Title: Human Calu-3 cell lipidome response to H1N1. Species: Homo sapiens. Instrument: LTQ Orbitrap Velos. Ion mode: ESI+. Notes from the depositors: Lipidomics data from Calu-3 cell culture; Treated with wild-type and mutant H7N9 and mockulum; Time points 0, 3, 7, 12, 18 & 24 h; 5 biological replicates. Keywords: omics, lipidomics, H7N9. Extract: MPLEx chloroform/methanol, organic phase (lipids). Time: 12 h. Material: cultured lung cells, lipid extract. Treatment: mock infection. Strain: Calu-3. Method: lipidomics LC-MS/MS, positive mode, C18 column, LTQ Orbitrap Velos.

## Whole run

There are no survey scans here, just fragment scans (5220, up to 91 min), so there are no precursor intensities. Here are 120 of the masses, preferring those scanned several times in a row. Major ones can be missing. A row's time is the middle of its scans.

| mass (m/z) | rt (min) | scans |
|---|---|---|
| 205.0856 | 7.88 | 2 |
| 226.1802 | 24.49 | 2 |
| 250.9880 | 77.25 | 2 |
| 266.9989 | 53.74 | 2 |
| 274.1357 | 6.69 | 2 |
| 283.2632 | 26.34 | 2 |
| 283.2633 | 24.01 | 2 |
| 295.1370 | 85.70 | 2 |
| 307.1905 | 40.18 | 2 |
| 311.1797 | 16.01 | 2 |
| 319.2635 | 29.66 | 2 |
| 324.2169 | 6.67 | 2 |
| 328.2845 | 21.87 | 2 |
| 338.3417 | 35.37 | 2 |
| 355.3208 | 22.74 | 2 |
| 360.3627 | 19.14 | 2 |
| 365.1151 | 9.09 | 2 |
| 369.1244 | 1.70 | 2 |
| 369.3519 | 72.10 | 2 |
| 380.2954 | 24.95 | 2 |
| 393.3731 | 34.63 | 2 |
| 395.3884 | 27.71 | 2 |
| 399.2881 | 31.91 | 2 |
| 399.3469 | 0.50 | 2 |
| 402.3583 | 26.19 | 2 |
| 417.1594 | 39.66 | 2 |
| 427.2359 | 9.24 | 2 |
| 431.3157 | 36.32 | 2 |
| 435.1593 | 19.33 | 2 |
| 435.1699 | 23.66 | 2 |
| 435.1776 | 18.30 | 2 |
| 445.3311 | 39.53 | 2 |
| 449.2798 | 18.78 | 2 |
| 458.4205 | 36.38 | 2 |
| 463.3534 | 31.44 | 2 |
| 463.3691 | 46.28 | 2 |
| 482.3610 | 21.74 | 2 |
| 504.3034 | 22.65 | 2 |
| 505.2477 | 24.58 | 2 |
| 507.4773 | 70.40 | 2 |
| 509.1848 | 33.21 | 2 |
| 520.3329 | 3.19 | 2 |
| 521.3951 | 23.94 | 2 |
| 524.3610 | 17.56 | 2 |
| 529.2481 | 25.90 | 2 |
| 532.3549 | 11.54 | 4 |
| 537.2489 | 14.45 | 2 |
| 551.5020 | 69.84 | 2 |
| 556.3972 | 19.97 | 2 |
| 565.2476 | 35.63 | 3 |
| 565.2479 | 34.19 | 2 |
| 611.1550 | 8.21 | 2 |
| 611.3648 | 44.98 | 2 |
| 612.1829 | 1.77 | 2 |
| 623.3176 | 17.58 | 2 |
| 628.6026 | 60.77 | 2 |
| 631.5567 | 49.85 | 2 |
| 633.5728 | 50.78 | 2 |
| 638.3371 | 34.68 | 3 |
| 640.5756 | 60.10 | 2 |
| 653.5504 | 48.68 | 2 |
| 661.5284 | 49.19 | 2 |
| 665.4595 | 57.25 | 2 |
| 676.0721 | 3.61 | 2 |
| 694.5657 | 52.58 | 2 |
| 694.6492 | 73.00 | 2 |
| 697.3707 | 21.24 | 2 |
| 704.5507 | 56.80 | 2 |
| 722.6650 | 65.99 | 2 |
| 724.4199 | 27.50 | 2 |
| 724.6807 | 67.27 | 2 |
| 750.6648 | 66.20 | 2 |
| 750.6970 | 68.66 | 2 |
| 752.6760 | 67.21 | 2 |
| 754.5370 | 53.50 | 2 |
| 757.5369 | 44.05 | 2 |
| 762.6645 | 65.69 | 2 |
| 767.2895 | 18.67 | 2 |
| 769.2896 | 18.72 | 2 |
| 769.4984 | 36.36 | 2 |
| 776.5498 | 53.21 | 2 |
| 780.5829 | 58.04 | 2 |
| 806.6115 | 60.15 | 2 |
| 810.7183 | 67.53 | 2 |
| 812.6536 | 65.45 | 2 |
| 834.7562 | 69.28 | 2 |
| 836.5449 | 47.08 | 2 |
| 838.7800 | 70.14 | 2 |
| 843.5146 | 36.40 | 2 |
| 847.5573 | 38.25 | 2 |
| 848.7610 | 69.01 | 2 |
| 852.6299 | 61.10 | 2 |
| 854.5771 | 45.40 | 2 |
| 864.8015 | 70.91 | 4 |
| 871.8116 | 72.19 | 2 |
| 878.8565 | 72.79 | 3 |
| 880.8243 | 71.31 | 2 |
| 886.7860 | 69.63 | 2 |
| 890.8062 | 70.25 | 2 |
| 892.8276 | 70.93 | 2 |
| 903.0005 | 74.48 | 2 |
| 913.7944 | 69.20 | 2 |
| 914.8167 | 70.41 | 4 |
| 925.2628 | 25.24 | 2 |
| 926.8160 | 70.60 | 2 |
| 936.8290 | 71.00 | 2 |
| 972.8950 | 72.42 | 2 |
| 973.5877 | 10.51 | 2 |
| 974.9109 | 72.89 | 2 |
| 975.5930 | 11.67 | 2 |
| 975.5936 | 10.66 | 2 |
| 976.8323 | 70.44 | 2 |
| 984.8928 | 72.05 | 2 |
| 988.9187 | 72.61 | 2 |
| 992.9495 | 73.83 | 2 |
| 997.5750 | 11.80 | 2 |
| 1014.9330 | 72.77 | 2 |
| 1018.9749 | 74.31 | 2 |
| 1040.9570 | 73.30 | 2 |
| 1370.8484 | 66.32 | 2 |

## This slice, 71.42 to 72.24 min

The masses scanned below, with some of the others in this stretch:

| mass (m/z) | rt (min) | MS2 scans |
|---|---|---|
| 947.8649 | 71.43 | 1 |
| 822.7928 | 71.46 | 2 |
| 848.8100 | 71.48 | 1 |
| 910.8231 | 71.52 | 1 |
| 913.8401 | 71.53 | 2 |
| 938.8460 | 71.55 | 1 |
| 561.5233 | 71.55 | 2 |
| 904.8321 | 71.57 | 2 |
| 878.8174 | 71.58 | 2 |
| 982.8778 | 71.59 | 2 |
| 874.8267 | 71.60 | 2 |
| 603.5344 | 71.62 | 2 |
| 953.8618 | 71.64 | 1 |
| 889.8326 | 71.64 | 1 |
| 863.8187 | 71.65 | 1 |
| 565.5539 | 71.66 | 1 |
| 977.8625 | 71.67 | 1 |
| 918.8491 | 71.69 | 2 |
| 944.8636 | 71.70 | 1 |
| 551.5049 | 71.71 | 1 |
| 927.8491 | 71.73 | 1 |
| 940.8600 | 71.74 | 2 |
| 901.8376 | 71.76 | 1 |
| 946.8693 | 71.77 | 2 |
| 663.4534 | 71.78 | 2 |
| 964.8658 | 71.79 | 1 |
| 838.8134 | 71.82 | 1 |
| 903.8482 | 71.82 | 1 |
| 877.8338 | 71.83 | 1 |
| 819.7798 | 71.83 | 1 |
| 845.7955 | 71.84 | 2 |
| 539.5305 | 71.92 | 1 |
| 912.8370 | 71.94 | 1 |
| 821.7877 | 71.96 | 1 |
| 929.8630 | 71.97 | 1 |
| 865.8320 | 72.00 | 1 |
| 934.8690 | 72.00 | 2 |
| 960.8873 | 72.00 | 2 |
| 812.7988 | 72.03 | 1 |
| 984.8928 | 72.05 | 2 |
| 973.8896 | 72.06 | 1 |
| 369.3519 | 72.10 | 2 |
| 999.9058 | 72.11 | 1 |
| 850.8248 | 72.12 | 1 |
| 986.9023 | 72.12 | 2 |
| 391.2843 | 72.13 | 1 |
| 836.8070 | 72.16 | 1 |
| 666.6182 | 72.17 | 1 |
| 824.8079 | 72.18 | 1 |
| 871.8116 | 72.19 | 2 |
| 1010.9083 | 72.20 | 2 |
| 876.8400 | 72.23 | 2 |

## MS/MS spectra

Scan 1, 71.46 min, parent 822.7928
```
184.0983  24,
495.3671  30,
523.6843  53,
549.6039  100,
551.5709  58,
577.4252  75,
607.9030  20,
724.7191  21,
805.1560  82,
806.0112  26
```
Best ion formula, uncertain: C52H104NO5+. A better scan would help confirm this.

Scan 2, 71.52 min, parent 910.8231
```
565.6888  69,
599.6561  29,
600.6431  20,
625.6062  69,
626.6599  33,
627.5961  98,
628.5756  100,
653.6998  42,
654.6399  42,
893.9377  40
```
Best ion formula, uncertain: C59H108NO5+.
Peaks: 600.6431 C42H82N+ | 626.6599 C44H84N+ | 627.5961 C42H77NO2+• | 628.5756 C42H76O3+• | 654.6399 C41H84NO4+

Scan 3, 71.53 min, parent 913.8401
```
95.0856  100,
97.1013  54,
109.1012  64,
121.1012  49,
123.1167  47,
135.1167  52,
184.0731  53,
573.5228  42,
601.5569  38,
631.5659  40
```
Small ions: 135.1167 C10H15+, 123.1167 C9H15+, 121.1012 C9H13+, 109.1012 C8H13+, 97.1013 C7H13+, 95.0856 C7H11+.

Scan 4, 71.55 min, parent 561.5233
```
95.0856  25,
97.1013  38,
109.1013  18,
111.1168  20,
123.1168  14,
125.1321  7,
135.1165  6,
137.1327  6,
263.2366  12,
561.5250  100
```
Candidate ion formulas, none certain: C37H69O3+ 0.72. Under C37H69O3+: assigned product ions: 263.2366 C18H31O+, 137.1327 C10H17+, 135.1165 C10H15+, 125.1321 C9H17+, 123.1168 C9H15+, 111.1168 C8H15+, 109.1013 C8H13+, 97.1013 C7H13+, 95.0856 C7H11+.

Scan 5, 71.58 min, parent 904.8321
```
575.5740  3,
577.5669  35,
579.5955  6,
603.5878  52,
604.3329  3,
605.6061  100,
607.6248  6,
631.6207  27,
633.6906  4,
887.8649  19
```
Best ion formula, uncertain: C57H110NO6+.

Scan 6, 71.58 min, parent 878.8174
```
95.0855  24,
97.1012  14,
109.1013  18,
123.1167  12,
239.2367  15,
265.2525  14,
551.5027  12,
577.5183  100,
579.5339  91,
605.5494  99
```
[M+NH4]+ of TG 52:1, C55H104O6 (rule-based lipid annotation).
Peaks: 95.0855 C7H11+ | 97.1012 C7H13+ | 109.1013 C8H13+ | 123.1167 C9H15+ | 239.2367 C16H31O+ | 265.2525 C18H33O+ | 551.5027 C35H67O4+ | 577.5183 C37H69O4+ | 579.5339 C37H71O4+ | 605.5494 C39H73O4+

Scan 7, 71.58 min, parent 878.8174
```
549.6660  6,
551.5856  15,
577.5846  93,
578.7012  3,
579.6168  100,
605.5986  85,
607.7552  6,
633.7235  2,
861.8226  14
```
Best ion formula, uncertain: C55H108NO6+. A better scan would help confirm this.

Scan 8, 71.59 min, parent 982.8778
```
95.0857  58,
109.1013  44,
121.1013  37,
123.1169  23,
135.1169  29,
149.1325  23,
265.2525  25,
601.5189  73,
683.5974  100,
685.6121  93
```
Lipid: TG 60:5 (C63H112O6, [M+NH4]+).
Peaks: 95.0857 C7H11+ | 109.1013 C8H13+ | 121.1013 C9H13+ | 123.1169 C9H15+ | 135.1169 C10H15+ | 149.1325 C11H17+ | 265.2525 C18H33O+ | 601.5189 C39H69O4+ | 683.5974 C45H79O4+ | 685.6121 C45H81O4+

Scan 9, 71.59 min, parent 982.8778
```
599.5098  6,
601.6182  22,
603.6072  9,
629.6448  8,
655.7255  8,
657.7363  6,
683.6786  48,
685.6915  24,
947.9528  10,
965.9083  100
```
Best ion formula, uncertain: C63H116NO6+. Much of the strong signal is not assigned to this ion.

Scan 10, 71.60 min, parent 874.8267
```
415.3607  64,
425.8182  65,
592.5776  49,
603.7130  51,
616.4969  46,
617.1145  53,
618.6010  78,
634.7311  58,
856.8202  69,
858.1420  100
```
Best ion formula, uncertain: C56H108NO5+. A better scan would help confirm this.

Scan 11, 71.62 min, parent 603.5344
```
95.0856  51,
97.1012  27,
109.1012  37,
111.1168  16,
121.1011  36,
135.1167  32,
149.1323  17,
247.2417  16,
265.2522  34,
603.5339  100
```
Composition C39H71O4+; not identified further.
Peaks: 95.0856 C7H11+ | 97.1012 C7H13+ | 109.1012 C8H13+ | 111.1168 C8H15+ | 121.1011 C9H13+ | 135.1167 C10H15+ | 149.1323 C11H17+ | 247.2417 C18H31+ | 265.2522 C18H33O+ | 603.5339 C39H71O4+ precursor

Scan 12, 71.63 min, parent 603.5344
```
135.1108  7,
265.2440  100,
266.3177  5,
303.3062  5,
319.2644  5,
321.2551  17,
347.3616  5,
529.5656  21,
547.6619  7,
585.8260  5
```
Composition C39H71O4+; not identified further. A better scan would help confirm this.

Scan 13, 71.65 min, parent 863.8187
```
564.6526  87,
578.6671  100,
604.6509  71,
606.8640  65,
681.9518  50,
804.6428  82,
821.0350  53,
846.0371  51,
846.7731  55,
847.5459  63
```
Best ion formula, uncertain: C54H107N2O5+. This ion alone may not settle the call.

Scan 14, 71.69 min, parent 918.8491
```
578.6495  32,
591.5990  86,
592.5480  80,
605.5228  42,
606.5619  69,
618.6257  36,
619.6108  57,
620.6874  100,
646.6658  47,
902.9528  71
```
Best ion formula, uncertain: C58H112NO6+.

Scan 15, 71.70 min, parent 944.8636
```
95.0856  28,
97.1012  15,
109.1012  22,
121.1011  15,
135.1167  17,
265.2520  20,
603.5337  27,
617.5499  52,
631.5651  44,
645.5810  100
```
Level 3: TG 57:3 | C60H110O6 | [M+NH4]+.
Peaks: 95.0856 C7H11+ | 97.1012 C7H13+ | 109.1012 C8H13+ | 121.1011 C9H13+ | 135.1167 C10H15+ | 265.2520 C18H33O+ | 603.5337 C39H71O4+ | 617.5499 C40H73O4+ | 631.5651 C41H75O4+ | 645.5810 C42H77O4+

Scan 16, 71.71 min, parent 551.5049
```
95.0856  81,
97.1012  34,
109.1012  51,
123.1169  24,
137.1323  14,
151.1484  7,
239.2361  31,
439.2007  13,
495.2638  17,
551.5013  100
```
Composition C35H67O4+; not identified further.
Peaks: 95.0856 C7H11+ | 97.1012 C7H13+ | 109.1012 C8H13+ | 123.1169 C9H15+ | 137.1323 C10H17+ | 151.1484 C11H19+ | 239.2361 C16H31O+ | 551.5013 C35H67O4+ precursor

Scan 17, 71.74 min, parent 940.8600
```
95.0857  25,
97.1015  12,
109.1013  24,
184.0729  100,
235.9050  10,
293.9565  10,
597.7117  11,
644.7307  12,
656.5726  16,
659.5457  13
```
Small ions: 109.1013 C8H13+, 97.1015 C7H13+, 95.0857 C7H11+.

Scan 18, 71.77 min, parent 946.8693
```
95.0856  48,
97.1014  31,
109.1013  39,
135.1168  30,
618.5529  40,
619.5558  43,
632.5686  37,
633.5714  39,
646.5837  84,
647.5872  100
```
Best ion formula, uncertain: C60H114NO6+. The selected precursor is its M+2 isotope peak.

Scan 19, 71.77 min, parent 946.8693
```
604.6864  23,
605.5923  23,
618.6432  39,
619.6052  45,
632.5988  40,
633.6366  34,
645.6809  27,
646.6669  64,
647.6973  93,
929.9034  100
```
Composition C60H114NO6+; not identified further. The selected precursor is its M+2 isotope peak.

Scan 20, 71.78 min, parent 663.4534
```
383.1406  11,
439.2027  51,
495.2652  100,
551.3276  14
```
[M+H]+ of C42H63O4P; probably Tris(2,4-di-tert-butylphenyl)phosphate, CC(C)(C)c1ccc(OP(=O)(Oc2ccc(C(C)(C)C)cc2C(C)(C)C)Oc2ccc(C(C)(C)C)cc2C(C)(C)C)c(C(C)(C)C)c1 or a near isomer. Class: Organic phosphoric acids and derivatives.
Peaks: 383.1406 C22H24O4P+ | 439.2027 C26H32O4P+ | 495.2652 C30H40O4P+ | 551.3276 C34H48O4P+
Chance of each structure for C42H63O4P [M+H]+: Tris(2,4-di-tert-butylphenyl)phosphate, CC(C)(C)c1ccc(OP(=O)(Oc2ccc(C(C)(C)C)cc2C(C)(C)C)Oc2ccc(C(C)(C)C)cc2C(C)(C)C)c(C(C)(C)C)c1, p=43% | tris(3,5-ditert-butylphenyl) phosphate, CC(C)(C)c1cc(OP(=O)(Oc2cc(C(C)(C)C)cc(C(C)(C)C)c2)Oc2cc(C(C)(C)C)cc(C(C)(C)C)c2)cc(C(C)(C)C)c1, p=3% | something else, p=54%

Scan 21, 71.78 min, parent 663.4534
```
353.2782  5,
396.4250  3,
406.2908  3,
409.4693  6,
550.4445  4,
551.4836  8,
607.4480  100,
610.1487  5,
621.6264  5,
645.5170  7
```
Composition C42H64O4P+; not identified further. A better scan would help confirm this.

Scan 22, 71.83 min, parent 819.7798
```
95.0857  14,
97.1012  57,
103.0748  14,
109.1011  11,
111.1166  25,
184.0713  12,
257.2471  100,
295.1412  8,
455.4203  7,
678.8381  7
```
Ion C53H103O5+, likely [M+H]+ of C53H102O5; structure open. Class: Glycerolipids.
Peaks: 95.0857 C7H11+ | 97.1012 C7H13+ | 103.0748 C5H11O2+ | 109.1011 C8H13+ | 111.1166 C8H15+ | 257.2471 C16H33O2+

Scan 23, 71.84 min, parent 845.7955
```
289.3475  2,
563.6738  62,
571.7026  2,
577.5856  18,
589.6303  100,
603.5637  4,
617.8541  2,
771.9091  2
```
Best ion formula, uncertain: C55H105O5+.
Peaks: 589.6303 C41H81O+

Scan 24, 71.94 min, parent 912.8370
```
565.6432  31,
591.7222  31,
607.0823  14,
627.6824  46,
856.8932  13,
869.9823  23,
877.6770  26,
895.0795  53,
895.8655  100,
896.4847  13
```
Best ion formula, uncertain: C59H110NO5+. A better scan would help confirm this. Much of the strong signal is not assigned to this ion.

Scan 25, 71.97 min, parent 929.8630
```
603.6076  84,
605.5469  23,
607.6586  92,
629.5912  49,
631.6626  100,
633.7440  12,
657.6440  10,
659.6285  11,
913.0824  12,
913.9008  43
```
Best ion formula, uncertain: C59H113N2O5+. This ion alone may not settle the call.

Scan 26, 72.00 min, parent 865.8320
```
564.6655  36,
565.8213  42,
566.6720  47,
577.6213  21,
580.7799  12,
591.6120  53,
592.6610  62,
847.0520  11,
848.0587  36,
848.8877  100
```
Best ion formula, uncertain: C54H109N2O5+. This ion alone may not settle the call.

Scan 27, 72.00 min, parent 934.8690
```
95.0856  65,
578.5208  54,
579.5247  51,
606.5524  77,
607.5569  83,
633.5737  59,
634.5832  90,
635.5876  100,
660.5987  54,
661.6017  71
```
Best ion formula, uncertain: C59H114NO6+. The selected precursor is its M+2 isotope peak.

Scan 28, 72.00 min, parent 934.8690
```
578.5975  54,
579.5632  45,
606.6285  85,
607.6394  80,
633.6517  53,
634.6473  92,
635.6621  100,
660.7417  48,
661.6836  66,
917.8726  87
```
Best ion formula, uncertain: C59H114NO6+. The selected precursor is its M+2 isotope peak.

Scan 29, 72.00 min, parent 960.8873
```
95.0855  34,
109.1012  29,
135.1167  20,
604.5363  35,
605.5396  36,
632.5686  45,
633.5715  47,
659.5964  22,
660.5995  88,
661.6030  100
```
Best ion formula, uncertain: C61H116NO6+. The selected precursor is its M+2 isotope peak.

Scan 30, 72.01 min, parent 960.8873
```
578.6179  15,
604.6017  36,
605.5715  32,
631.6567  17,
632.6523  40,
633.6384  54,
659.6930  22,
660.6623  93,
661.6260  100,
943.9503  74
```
Best ion formula, uncertain: C61H116NO6+. The selected precursor is its M+2 isotope peak.

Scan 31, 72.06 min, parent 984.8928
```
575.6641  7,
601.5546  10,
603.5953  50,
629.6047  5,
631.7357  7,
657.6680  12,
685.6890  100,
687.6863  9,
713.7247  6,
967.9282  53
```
Best ion formula, uncertain: C63H118NO6+. A better scan would help confirm this.

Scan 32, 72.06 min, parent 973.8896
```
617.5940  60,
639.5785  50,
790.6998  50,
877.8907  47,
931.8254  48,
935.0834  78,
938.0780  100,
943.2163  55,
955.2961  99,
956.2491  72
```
Best ion formula, uncertain: C61H117N2O6+. This ion alone may not settle the call.

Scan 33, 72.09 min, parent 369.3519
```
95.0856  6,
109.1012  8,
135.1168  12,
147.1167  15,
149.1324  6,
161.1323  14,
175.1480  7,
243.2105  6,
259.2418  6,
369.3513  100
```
Composition C27H45+; not identified further.
Peaks: 95.0856 C7H11+ | 109.1012 C8H13+ | 135.1168 C10H15+ | 147.1167 C11H15+ | 149.1324 C11H17+ | 161.1323 C12H17+ | 175.1480 C13H19+ | 243.2105 C18H27+ | 259.2418 C19H31+ | 369.3513 C27H45+ precursor

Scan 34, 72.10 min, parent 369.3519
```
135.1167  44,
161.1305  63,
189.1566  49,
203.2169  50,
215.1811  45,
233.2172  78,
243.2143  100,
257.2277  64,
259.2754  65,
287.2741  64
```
Composition C27H45+; not identified further. A better scan would help confirm this. Much of the strong signal is not assigned to this ion.

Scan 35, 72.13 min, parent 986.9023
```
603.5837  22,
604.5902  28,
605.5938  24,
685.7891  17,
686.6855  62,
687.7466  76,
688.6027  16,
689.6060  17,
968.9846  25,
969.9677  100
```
Best ion formula, uncertain: C63H118NO6+. The selected precursor is its M+2 isotope peak.

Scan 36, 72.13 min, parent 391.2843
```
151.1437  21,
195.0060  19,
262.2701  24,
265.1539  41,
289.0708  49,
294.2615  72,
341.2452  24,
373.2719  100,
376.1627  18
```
Best ion formula, uncertain: C24H39O4+.

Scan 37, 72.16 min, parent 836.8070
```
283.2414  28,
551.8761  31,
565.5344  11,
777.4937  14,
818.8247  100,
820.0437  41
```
Best ion formula, uncertain: C53H106NO5+.

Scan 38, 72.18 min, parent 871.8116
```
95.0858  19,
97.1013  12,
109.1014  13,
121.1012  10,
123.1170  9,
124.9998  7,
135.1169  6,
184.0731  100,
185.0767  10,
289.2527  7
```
Small ions: 135.1169 C10H15+, 123.1170 C9H15+, 121.1012 C9H13+, 109.1014 C8H13+, 97.1013 C7H13+, 95.0858 C7H11+.

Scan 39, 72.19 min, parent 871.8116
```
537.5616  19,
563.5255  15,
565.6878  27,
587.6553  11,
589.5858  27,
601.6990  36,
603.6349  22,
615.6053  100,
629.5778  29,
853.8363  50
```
Best ion formula, uncertain: C57H107O5+. Much of the strong signal is not assigned to this ion.

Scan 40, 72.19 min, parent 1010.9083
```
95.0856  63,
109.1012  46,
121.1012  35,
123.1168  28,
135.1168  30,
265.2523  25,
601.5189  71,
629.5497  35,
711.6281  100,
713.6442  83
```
Level 3: TG 62:5 | C65H116O6 | [M+NH4]+.
Peaks: 95.0856 C7H11+ | 109.1012 C8H13+ | 121.1012 C9H13+ | 123.1168 C9H15+ | 135.1168 C10H15+ | 265.2523 C18H33O+ | 601.5189 C39H69O4+ | 629.5497 C41H73O4+ | 711.6281 C47H83O4+ | 713.6442 C47H85O4+

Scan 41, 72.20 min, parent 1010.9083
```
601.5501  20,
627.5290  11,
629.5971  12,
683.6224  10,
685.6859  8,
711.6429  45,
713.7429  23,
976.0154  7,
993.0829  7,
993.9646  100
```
Best ion formula, uncertain: C65H120NO6+. A better scan would help confirm this.

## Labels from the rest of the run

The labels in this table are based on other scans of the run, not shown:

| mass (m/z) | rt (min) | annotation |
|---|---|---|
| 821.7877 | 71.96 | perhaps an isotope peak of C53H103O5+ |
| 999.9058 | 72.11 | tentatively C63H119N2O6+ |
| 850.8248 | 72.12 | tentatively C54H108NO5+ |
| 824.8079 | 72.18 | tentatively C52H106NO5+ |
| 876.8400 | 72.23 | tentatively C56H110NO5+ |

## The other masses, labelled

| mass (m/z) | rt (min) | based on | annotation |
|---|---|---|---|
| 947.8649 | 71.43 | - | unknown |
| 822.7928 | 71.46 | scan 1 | tentatively C52H104NO5+ |
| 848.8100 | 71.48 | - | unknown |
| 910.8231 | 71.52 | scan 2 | tentatively C59H108NO5+ |
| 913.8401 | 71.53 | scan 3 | unknown |
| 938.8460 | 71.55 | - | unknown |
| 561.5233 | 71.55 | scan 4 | unknown |
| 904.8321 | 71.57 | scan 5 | tentatively C57H110NO6+ |
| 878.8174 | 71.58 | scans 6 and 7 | TG 52:1, C55H104O6 [M+NH4]+ |
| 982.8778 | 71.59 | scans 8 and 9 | TG 60:5, C63H112O6 [M+NH4]+ |
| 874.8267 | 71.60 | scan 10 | tentatively C56H108NO5+ |
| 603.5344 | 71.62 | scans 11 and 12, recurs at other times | C39H71O4+ (perhaps background, or a peak's tail) |
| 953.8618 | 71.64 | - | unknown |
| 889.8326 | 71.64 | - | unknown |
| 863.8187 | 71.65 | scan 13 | tentatively C54H107N2O5+ |
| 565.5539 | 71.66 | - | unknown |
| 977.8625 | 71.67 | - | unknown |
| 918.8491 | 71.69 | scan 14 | tentatively C58H112NO6+ |
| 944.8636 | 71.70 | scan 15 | TG 57:3, C60H110O6 [M+NH4]+ |
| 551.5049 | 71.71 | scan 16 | C35H67O4+ |
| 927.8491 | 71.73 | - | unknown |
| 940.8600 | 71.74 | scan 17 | unknown |
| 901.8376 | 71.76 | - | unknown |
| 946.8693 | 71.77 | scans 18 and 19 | perhaps an isotope peak of C60H114NO6+ |
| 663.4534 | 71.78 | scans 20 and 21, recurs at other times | likely Tris(2,4-di-tert-butylphenyl)phosphate or an isomer, C42H63O4P [M+H]+, usually a lab contaminant (perhaps background, or a peak's tail) |
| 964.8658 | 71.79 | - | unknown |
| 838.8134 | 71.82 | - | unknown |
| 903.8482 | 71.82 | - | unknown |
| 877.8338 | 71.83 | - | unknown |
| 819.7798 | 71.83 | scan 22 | probably C53H102O5 [M+H]+ |
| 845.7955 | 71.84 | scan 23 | tentatively C55H105O5+ |
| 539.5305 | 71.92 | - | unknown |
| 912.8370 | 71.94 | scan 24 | tentatively C59H110NO5+ (the spectrum may be mixed) |
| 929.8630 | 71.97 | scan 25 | tentatively C59H113N2O5+ |
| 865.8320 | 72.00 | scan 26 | tentatively C54H109N2O5+ |
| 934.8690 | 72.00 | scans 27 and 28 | perhaps an isotope peak of C59H114NO6+ |
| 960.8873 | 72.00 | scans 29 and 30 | perhaps an isotope peak of C61H116NO6+ |
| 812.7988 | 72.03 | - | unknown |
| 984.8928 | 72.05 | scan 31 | tentatively C63H118NO6+ |
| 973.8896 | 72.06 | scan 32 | tentatively C61H117N2O6+ |
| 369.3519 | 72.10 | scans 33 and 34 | C27H45+ |
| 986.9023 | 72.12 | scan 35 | perhaps an isotope peak of C63H118NO6+ |
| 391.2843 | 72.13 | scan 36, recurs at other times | tentatively C24H39O4+ (perhaps background, or a peak's tail) |
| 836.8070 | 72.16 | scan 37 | tentatively C53H106NO5+ |
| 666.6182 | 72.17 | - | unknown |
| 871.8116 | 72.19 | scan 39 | tentatively C57H107O5+ (the spectrum may be mixed) |
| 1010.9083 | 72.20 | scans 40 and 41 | TG 62:5, C65H116O6 [M+NH4]+ |